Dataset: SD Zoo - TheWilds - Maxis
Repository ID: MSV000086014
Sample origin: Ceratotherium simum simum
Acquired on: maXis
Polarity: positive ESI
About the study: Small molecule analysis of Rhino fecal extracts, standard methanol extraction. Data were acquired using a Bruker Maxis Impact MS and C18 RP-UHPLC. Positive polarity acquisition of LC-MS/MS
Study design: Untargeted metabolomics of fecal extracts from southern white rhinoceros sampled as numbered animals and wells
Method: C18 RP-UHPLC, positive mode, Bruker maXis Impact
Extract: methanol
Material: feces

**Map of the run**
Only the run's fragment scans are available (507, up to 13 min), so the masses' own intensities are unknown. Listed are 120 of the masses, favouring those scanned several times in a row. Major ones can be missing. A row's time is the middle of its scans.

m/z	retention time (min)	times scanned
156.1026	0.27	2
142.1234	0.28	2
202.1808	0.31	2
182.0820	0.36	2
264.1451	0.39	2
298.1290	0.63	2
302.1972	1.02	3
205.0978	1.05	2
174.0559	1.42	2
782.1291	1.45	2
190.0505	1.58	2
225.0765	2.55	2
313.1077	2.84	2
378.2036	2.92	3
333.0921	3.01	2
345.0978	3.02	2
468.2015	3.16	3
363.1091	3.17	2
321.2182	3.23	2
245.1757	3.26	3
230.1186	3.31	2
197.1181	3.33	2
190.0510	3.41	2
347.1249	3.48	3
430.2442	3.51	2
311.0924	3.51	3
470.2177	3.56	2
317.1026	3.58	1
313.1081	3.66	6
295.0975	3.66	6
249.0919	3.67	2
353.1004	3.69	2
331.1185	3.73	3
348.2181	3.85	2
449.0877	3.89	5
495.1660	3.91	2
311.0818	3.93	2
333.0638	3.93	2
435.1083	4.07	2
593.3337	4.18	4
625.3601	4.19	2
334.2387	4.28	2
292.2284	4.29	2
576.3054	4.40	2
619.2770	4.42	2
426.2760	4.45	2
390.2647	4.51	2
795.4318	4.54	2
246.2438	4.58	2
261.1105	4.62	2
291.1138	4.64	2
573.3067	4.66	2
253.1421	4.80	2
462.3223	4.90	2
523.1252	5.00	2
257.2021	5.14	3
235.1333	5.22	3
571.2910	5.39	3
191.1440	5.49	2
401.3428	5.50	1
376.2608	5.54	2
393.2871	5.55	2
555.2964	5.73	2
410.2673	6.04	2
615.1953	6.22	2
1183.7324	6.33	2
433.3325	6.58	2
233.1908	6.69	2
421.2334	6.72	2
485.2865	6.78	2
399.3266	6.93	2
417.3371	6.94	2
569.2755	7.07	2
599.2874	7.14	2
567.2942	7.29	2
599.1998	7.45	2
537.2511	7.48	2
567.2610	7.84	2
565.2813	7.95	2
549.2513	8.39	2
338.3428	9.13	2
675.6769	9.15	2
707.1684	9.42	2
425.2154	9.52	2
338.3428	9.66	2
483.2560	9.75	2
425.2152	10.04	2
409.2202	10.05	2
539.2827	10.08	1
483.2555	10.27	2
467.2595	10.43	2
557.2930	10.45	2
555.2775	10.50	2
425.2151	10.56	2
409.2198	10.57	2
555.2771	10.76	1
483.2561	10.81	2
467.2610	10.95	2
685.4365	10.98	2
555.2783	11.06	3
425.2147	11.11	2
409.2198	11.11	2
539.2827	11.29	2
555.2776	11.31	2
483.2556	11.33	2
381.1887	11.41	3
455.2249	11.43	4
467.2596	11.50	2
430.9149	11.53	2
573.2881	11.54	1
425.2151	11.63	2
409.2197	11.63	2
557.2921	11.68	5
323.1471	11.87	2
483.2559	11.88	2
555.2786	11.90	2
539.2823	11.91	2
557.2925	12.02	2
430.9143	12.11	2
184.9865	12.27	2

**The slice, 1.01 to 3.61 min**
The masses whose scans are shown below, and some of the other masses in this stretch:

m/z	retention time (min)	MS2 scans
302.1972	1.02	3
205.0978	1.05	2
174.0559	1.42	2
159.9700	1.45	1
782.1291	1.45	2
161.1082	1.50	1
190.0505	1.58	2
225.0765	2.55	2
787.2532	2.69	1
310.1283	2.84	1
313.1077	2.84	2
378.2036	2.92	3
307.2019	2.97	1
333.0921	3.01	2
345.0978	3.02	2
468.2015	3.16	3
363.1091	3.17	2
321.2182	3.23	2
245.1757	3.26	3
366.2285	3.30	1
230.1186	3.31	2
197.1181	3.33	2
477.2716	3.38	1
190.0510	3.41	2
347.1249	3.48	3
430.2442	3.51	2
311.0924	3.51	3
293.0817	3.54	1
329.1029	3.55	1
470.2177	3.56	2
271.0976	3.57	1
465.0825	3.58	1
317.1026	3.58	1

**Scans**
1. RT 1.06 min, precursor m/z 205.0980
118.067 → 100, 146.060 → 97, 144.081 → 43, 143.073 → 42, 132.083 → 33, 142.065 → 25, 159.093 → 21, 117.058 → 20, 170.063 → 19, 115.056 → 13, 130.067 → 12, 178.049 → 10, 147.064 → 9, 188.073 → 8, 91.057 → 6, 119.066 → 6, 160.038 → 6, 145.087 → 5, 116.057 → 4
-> Tryptophan, C11H12N2O2, [M+H]+, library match (level 2). SMILES c1cccc2[nH]cc(CC(N)C(=O)O)c12. (Organoheterocyclic compounds / Indoles and derivatives).
Fragment ions: 188.073 C11H10NO2+ loss of NH3; 170.063 C11H8NO+ loss of H2O + NH3; 159.093 C10H11N2+ tryptophan immonium; 146.060 C9H8NO+ loss of C2H5NO; 144.081 C10H10N+ loss of CH3NO2; 142.065 C10H8N+ loss of CH5NO2; 132.083 C9H10N+ from *Cc1c[nH]c2ccccc12; 130.067 C9H8N+ indolylmethyl (quinolinium); 118.067 C8H8N+ from *c1c[nH]c2ccccc12; 115.056 C9H7+ loss of C2H6N2O2

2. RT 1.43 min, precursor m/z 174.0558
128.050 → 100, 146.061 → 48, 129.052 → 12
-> The ion is C10H8NO2+. Class: Indoles and derivatives.
Fragment ions: 146.061 C9H8NO+ loss of CO; 128.050 C9H6N+ loss of CH2O2

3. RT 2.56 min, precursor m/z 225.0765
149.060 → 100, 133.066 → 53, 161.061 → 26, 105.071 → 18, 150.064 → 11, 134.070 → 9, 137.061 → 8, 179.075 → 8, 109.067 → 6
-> Ion C11H13O5+, likely [M+H]+ of C11H12O5; structure open.
Fragment ions: 161.061 C10H9O2+ loss of CH2O2 + H2O; 149.060 C9H9O2+ loss of C2H4O3; 137.061 C8H9O2+ loss of C3H4O3; 133.066 C9H9O+ loss of C2H4O4; 109.067 C7H9O+ loss of C4H4O4; 105.071 C8H9+ loss of C3H4O5

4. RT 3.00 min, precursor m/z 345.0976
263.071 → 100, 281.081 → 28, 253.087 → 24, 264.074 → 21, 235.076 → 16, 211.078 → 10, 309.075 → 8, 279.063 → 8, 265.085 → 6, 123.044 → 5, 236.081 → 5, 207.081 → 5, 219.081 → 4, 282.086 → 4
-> Ion C18H17O7+, likely [M+H]+ of C18H16O7; structure open.
Fragment ions: 309.075 C18H13O5+ loss of 2 H2O; 281.081 C17H13O4+ loss of CH2O2 + H2O; 265.085 C17H13O3+ loss of CH4O4; 263.071 C17H11O3+; 253.087 C16H13O3+ loss of C2H4O4; 235.076 C16H11O2+ loss of C2H6O5; 219.081 C16H11O+ loss of C2H6O6; 211.078 C14H11O2+ loss of C4H6O5; 207.081 C15H11O+ loss of C3H6O6

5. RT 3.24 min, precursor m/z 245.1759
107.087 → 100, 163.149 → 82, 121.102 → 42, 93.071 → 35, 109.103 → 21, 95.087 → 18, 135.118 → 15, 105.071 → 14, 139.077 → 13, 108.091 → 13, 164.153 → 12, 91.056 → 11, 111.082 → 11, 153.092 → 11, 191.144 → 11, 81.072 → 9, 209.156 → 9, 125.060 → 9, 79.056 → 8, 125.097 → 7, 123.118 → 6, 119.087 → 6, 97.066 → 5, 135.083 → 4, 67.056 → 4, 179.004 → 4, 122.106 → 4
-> Ion C13H25O4+, likely [M+H]+ of C13H24O4; structure open. Class: Prenol lipids.
Fragment ions: 209.156 C13H21O2+ loss of 2 H2O; 191.144 C13H19O+ loss of 3 H2O; 163.149 C12H19+; 135.118 C10H15+; 125.097 C8H13O+ loss of C5H12O3; 125.060 C7H9O2+; 123.118 C9H15+ loss of C4H10O4; 121.102 C9H13+; 119.087 C9H11+; 111.082 C7H11O+ loss of C6H14O3; 109.103 C8H13+ loss of C5H12O4; 107.087 C8H11+; 105.071 C8H9+; 97.066 C6H9O+ loss of C7H16O3; 95.087 C7H11+ loss of C6H14O4; 93.071 C7H9+; 91.056 C7H7+; 81.072 C6H9+ loss of C7H16O4; 79.056 C6H7+; 67.056 C5H7+ loss of C8H18O4

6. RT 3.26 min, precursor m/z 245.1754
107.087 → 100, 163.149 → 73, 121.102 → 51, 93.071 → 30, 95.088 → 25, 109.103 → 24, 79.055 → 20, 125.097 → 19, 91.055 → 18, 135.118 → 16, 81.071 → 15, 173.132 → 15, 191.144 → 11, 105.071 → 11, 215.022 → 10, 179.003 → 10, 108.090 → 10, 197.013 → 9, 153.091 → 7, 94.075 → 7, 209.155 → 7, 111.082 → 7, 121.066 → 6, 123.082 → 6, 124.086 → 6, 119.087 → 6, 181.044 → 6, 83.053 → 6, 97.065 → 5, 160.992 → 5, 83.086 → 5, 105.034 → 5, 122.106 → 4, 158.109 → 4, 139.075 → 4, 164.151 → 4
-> Ion C13H25O4+, likely [M+H]+ of C13H24O4; structure open.
Fragment ions: 209.155 C13H21O2+ loss of 2 H2O; 191.144 C13H19O+ loss of 3 H2O; 173.132 C13H17+; 163.149 C12H19+; 135.118 C10H15+; 125.097 C8H13O+ loss of C5H12O3; 123.082 C8H11O+; 121.102 C9H13+; 121.066 C8H9O+; 119.087 C9H11+; 111.082 C7H11O+ loss of C6H14O3; 109.103 C8H13+ loss of C5H12O4; 107.087 C8H11+; 105.071 C8H9+; 105.034 C7H5O+; 97.065 C6H9O+ loss of C7H16O3; 95.088 C7H11+ loss of C6H14O4; 93.071 C7H9+; 91.055 C7H7+; 83.086 C6H11+ loss of C7H14O4; 81.071 C6H9+ loss of C7H16O4; 79.055 C6H7+

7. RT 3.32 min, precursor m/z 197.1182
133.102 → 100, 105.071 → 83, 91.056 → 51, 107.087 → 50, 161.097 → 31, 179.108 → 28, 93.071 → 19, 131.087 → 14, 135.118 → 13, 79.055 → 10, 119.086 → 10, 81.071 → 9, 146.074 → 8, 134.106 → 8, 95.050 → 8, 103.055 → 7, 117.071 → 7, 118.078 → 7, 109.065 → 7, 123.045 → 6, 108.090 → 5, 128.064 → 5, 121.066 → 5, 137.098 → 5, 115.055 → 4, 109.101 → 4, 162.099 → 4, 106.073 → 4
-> [M+H]+, C11H16O3, C1(C)(C)CC(O)CC2(C)OC(=O)C=C12, Loliolide [level 2]. Belongs to Organoheterocyclic compounds / Benzofurans.
Fragment ions: 179.108 C11H15O2+ loss of H2O; 161.097 C11H13O+ loss of 2 H2O; 137.098 C9H13O+ loss of C2H4O2; 135.118 C10H15+ loss of CH2O3; 133.102 C10H13+ loss of CH2O2 + H2O; 131.087 C10H11+; 121.066 C8H9O+ loss of C3H8O2; 119.086 C9H11+ loss of C2H6O3; 117.071 C9H9+; 115.055 C9H7+; 109.101 C8H13+ loss of C3H4O3; 109.065 C7H9O+ loss of C4H8O2; 107.087 C8H11+ loss of C3H6O3; 105.071 C8H9+ loss of C3H8O3; 103.055 C8H7+; 95.050 C6H7O+ loss of C5H10O2; 93.071 C7H9+ loss of C4H8O3; 91.056 C7H7+ loss of C4H10O3; 81.071 C6H9+ loss of C5H8O3; 79.055 C6H7+ loss of C5H10O3

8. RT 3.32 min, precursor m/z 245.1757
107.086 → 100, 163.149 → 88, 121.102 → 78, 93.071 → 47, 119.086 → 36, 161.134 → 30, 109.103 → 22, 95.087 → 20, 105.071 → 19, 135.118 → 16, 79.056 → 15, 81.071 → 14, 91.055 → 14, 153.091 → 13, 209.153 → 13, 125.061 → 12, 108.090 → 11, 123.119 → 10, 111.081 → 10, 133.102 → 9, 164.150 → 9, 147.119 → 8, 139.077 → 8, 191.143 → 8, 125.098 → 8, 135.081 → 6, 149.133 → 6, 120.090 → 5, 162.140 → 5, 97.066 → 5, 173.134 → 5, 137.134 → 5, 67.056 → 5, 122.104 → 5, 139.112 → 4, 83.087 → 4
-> Ion C13H25O4+, likely [M+H]+ of C13H24O4; structure open. Class: Prenol lipids.
Fragment ions: 209.153 C13H21O2+ loss of 2 H2O; 191.143 C13H19O+ loss of 3 H2O; 173.134 C13H17+; 163.149 C12H19+; 161.134 C12H17+; 149.133 C11H17+; 147.119 C11H15+; 139.112 C9H15O+ loss of C4H10O3; 137.134 C10H17+ loss of C3H8O4; 135.118 C10H15+; 133.102 C10H13+; 125.098 C8H13O+ loss of C5H12O3; 125.061 C7H9O2+; 123.119 C9H15+ loss of C4H10O4; 121.102 C9H13+; 119.086 C9H11+; 111.081 C7H11O+ loss of C6H14O3; 109.103 C8H13+ loss of C5H12O4; 107.086 C8H11+; 105.071 C8H9+; 97.066 C6H9O+ loss of C7H16O3; 95.087 C7H11+ loss of C6H14O4; 93.071 C7H9+; 91.055 C7H7+; 83.087 C6H11+ loss of C7H14O4; 81.071 C6H9+ loss of C7H16O4; 79.056 C6H7+; 67.056 C5H7+ loss of C8H18O4

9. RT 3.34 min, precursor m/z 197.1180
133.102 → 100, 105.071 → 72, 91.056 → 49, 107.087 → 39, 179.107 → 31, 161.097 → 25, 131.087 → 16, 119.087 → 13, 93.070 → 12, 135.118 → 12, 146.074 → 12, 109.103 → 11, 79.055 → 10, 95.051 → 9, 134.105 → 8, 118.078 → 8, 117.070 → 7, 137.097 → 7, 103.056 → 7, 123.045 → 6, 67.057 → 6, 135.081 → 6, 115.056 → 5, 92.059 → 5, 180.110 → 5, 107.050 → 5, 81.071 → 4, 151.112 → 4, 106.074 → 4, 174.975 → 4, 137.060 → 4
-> Neutral formula C11H16O3 ([M+H]+); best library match Loliolide, SMILES CC1(C)CC(O)CC2(C)OC(=O)C=C12. (Benzofurans).
Fragment ions: 179.107 C11H15O2+ loss of H2O; 161.097 C11H13O+ loss of 2 H2O; 151.112 C10H15O+ loss of CH2O2; 137.097 C9H13O+ loss of C2H4O2; 137.060 C8H9O2+ loss of C3H8O; 135.118 C10H15+ loss of CH2O3; 135.081 C9H11O+ loss of C2H6O2; 133.102 C10H13+ loss of CH2O2 + H2O; 131.087 C10H11+; 119.087 C9H11+ loss of C2H6O3; 117.070 C9H9+; 115.056 C9H7+; 109.103 C8H13+ loss of C3H4O3; 107.087 C8H11+ loss of C3H6O3; 107.050 C7H7O+ loss of C4H10O2; 105.071 C8H9+ loss of C3H8O3; 103.056 C8H7+; 95.051 C6H7O+ loss of C5H10O2; 93.070 C7H9+ loss of C4H8O3; 91.056 C7H7+ loss of C4H10O3; 81.071 C6H9+ loss of C5H8O3; 79.055 C6H7+ loss of C5H10O3

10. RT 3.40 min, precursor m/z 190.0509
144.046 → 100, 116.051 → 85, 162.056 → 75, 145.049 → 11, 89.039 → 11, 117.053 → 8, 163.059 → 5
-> Level 2: Kynurenic acid | C10H7NO3 | [M+H]+ | O=C(O)c1cc(O)c2ccccc2n1. Class: Organoheterocyclic compounds > Quinolines and derivatives.
Fragment ions: 162.056 C9H8NO2+ loss of CO; 144.046 C9H6NO+ loss of CH2O2; 116.051 C8H6N+ loss of C2H2O3; 89.039 C7H5+ loss of C3H3NO3

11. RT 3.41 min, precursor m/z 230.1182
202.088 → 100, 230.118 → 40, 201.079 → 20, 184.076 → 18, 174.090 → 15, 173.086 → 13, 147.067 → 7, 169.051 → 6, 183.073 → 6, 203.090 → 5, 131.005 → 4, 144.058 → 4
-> Ion C14H16NO2+, likely [M+H]+ of C14H15NO2; structure open.
Fragment ions: 230.118 C14H16NO2+ (precursor); 202.088 C12H12NO2+ loss of C2H4; 184.076 C12H10NO+ loss of C2H6O

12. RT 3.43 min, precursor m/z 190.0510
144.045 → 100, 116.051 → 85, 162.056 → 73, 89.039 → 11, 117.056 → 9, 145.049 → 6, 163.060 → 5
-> C10H7NO3, seen as [M+H]+. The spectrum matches Kynurenic acid, O=C(O)c1cc(O)c2ccccc2n1 (MSI level 2). Compound class: Organoheterocyclic compounds / Quinolines and derivatives.
Fragment ions: 162.056 C9H8NO2+ loss of CO; 144.045 C9H6NO+ loss of CH2O2; 116.051 C8H6N+ loss of C2H2O3; 89.039 C7H5+ loss of C3H3NO3

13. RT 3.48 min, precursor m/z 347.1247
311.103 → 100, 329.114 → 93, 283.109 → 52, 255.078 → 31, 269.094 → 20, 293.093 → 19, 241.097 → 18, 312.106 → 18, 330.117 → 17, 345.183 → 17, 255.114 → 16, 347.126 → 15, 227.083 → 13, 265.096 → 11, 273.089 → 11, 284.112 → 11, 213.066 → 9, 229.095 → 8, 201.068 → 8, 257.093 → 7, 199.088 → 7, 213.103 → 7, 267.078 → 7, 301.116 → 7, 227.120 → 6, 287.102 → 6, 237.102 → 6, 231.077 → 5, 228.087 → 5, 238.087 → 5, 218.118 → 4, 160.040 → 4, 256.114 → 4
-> Ion C17H19N2O6+, likely [M+H]+ of C17H18N2O6; structure open.
Fragment ions: 347.126 C17H19N2O6+ (precursor); 329.114 C17H17N2O5+ loss of H2O; 311.103 C17H15N2O4+ loss of 2 H2O; 293.093 C17H13N2O3+ loss of 3 H2O; 287.102 C15H15N2O4+ loss of C2H4O2; 283.109 C16H15N2O3+ loss of CH2O2 + H2O; 273.089 C14H13N2O4+ loss of C3H6O2; 269.094 C15H13N2O3+ loss of C2H6O3; 267.078 C15H11N2O3+; 257.093 C14H13N2O3+ loss of C3H6O3; 255.114 C15H15N2O2+ loss of C2H4O4; 255.078 C14H11N2O3+ loss of C3H8O3; 241.097 C14H13N2O2+ loss of C3H6O4; 238.087 C15H12NO2+ loss of C2H7NO4; 231.077 C12H11N2O3+ loss of C5H8O3; 227.120 C14H15N2O+ loss of C3H4O5; 227.083 C13H11N2O2+ loss of C4H8O4; 218.118 C13H16NO2+ loss of C4H3NO4; 213.103 C13H13N2O+ loss of C4H6O5; 213.066 C12H9N2O2+ loss of C5H10O4; 201.068 C11H9N2O2+ loss of C6H10O4; 199.088 C12H11N2O+ loss of C5H8O5; 160.040 C9H6NO2+ loss of C8H13NO4

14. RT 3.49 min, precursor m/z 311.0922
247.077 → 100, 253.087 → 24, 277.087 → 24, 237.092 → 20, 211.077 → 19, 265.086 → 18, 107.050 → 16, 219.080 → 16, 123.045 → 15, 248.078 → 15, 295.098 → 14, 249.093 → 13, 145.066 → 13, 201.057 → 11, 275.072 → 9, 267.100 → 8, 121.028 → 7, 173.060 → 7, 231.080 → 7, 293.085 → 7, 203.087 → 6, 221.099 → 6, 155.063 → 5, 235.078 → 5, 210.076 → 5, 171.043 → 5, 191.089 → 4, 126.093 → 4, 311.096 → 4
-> The ion is C18H15O5+.
Fragment ions: 311.096 C18H15O5+ (precursor); 293.085 C18H13O4+ loss of H2O; 275.072 C18H11O3+ loss of 2 H2O; 265.086 C17H13O3+ loss of CH2O2; 253.087 C16H13O3+ loss of C2H2O2; 249.093 C17H13O2+ loss of CH2O3; 247.077 C17H11O2+ loss of CH2O2 + H2O; 237.092 C16H13O2+ loss of C2H2O3; 235.078 C16H11O2+ loss of C2H4O3; 231.080 C17H11O+ loss of CH4O4; 221.099 C16H13O+ loss of C2H2O4; 219.080 C16H11O+ loss of C2H4O4; 211.077 C14H11O2+ loss of C4H4O3; 203.087 C16H11+ loss of C2H4O5; 201.057 C12H9O3+ loss of C6H6O2; 191.089 C15H11+ loss of C3H4O5; 173.060 C11H9O2+ loss of C7H6O3; 145.066 C10H9O+ loss of C8H6O4; 121.028 C7H5O2+ loss of C11H10O3; 107.050 C7H7O+

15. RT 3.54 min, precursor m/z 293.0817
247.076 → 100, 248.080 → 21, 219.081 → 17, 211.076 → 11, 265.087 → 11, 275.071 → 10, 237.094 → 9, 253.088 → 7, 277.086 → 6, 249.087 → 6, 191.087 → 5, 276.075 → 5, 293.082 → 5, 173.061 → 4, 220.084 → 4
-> The ion is C18H13O4+.
Fragment ions: 293.082 C18H13O4+ (precursor); 275.071 C18H11O3+ loss of H2O; 265.087 C17H13O3+ loss of CO; 247.076 C17H11O2+ loss of CH2O2; 237.094 C16H13O2+ loss of C2O2; 219.081 C16H11O+ loss of C2H2O3; 211.076 C14H11O2+ loss of C4H2O2; 191.087 C15H11+ loss of C3H2O4; 173.061 C11H9O2+ loss of C7H4O2

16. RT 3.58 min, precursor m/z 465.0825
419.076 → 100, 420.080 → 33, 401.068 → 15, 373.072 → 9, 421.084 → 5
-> Tentative composition C24H17O10+.
Fragment ions: 419.076 C23H15O8+ loss of CH2O2; 401.068 C23H13O7+ loss of CH2O2 + H2O; 373.072 C22H13O6+ loss of C2H4O4

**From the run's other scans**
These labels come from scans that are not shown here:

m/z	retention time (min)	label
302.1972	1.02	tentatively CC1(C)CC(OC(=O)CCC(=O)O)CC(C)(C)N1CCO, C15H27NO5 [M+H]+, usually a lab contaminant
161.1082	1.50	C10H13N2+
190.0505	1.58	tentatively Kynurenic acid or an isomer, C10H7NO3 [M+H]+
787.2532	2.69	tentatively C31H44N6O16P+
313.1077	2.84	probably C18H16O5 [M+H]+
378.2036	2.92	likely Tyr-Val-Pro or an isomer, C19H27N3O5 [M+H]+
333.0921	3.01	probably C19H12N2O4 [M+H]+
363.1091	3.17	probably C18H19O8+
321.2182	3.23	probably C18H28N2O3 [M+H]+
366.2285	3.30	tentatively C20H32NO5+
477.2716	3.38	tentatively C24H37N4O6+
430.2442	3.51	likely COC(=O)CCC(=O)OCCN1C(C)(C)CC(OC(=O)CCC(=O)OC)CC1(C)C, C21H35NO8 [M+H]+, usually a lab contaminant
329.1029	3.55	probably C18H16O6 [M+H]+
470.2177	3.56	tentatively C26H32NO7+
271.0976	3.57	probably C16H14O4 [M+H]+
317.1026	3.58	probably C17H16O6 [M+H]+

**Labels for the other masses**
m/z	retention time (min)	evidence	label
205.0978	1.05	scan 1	putatively Tryptophan, C11H12N2O2 [M+H]+
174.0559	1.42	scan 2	C10H8NO2+
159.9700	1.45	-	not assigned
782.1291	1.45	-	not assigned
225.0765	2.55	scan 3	probably C11H12O5 [M+H]+
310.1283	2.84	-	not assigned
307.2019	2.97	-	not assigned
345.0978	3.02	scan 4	probably C18H16O7 [M+H]+
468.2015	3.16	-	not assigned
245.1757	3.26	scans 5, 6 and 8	probably C13H24O4 [M+H]+
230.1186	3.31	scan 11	probably C14H15NO2 [M+H]+
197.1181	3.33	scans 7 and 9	putatively Loliolide, C11H16O3 [M+H]+
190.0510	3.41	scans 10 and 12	putatively Kynurenic acid, C10H7NO3 [M+H]+
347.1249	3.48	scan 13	probably C17H18N2O6 [M+H]+
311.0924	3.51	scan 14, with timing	probably [M+H-H2O]+ of the molecule that gives 329.1029 (C18H16O6)
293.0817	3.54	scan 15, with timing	C18H13O4+, though it may just be [M+Na]+ of the molecule that gives 271.0976 (C16H14O4)
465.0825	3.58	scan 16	tentatively C24H17O10+

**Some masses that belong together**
- At 3.55 min, 2 masses probably come from one molecule, C18H16O6: 329.1029 [M+H]+ and 311.0924 [M+H-H2O]+.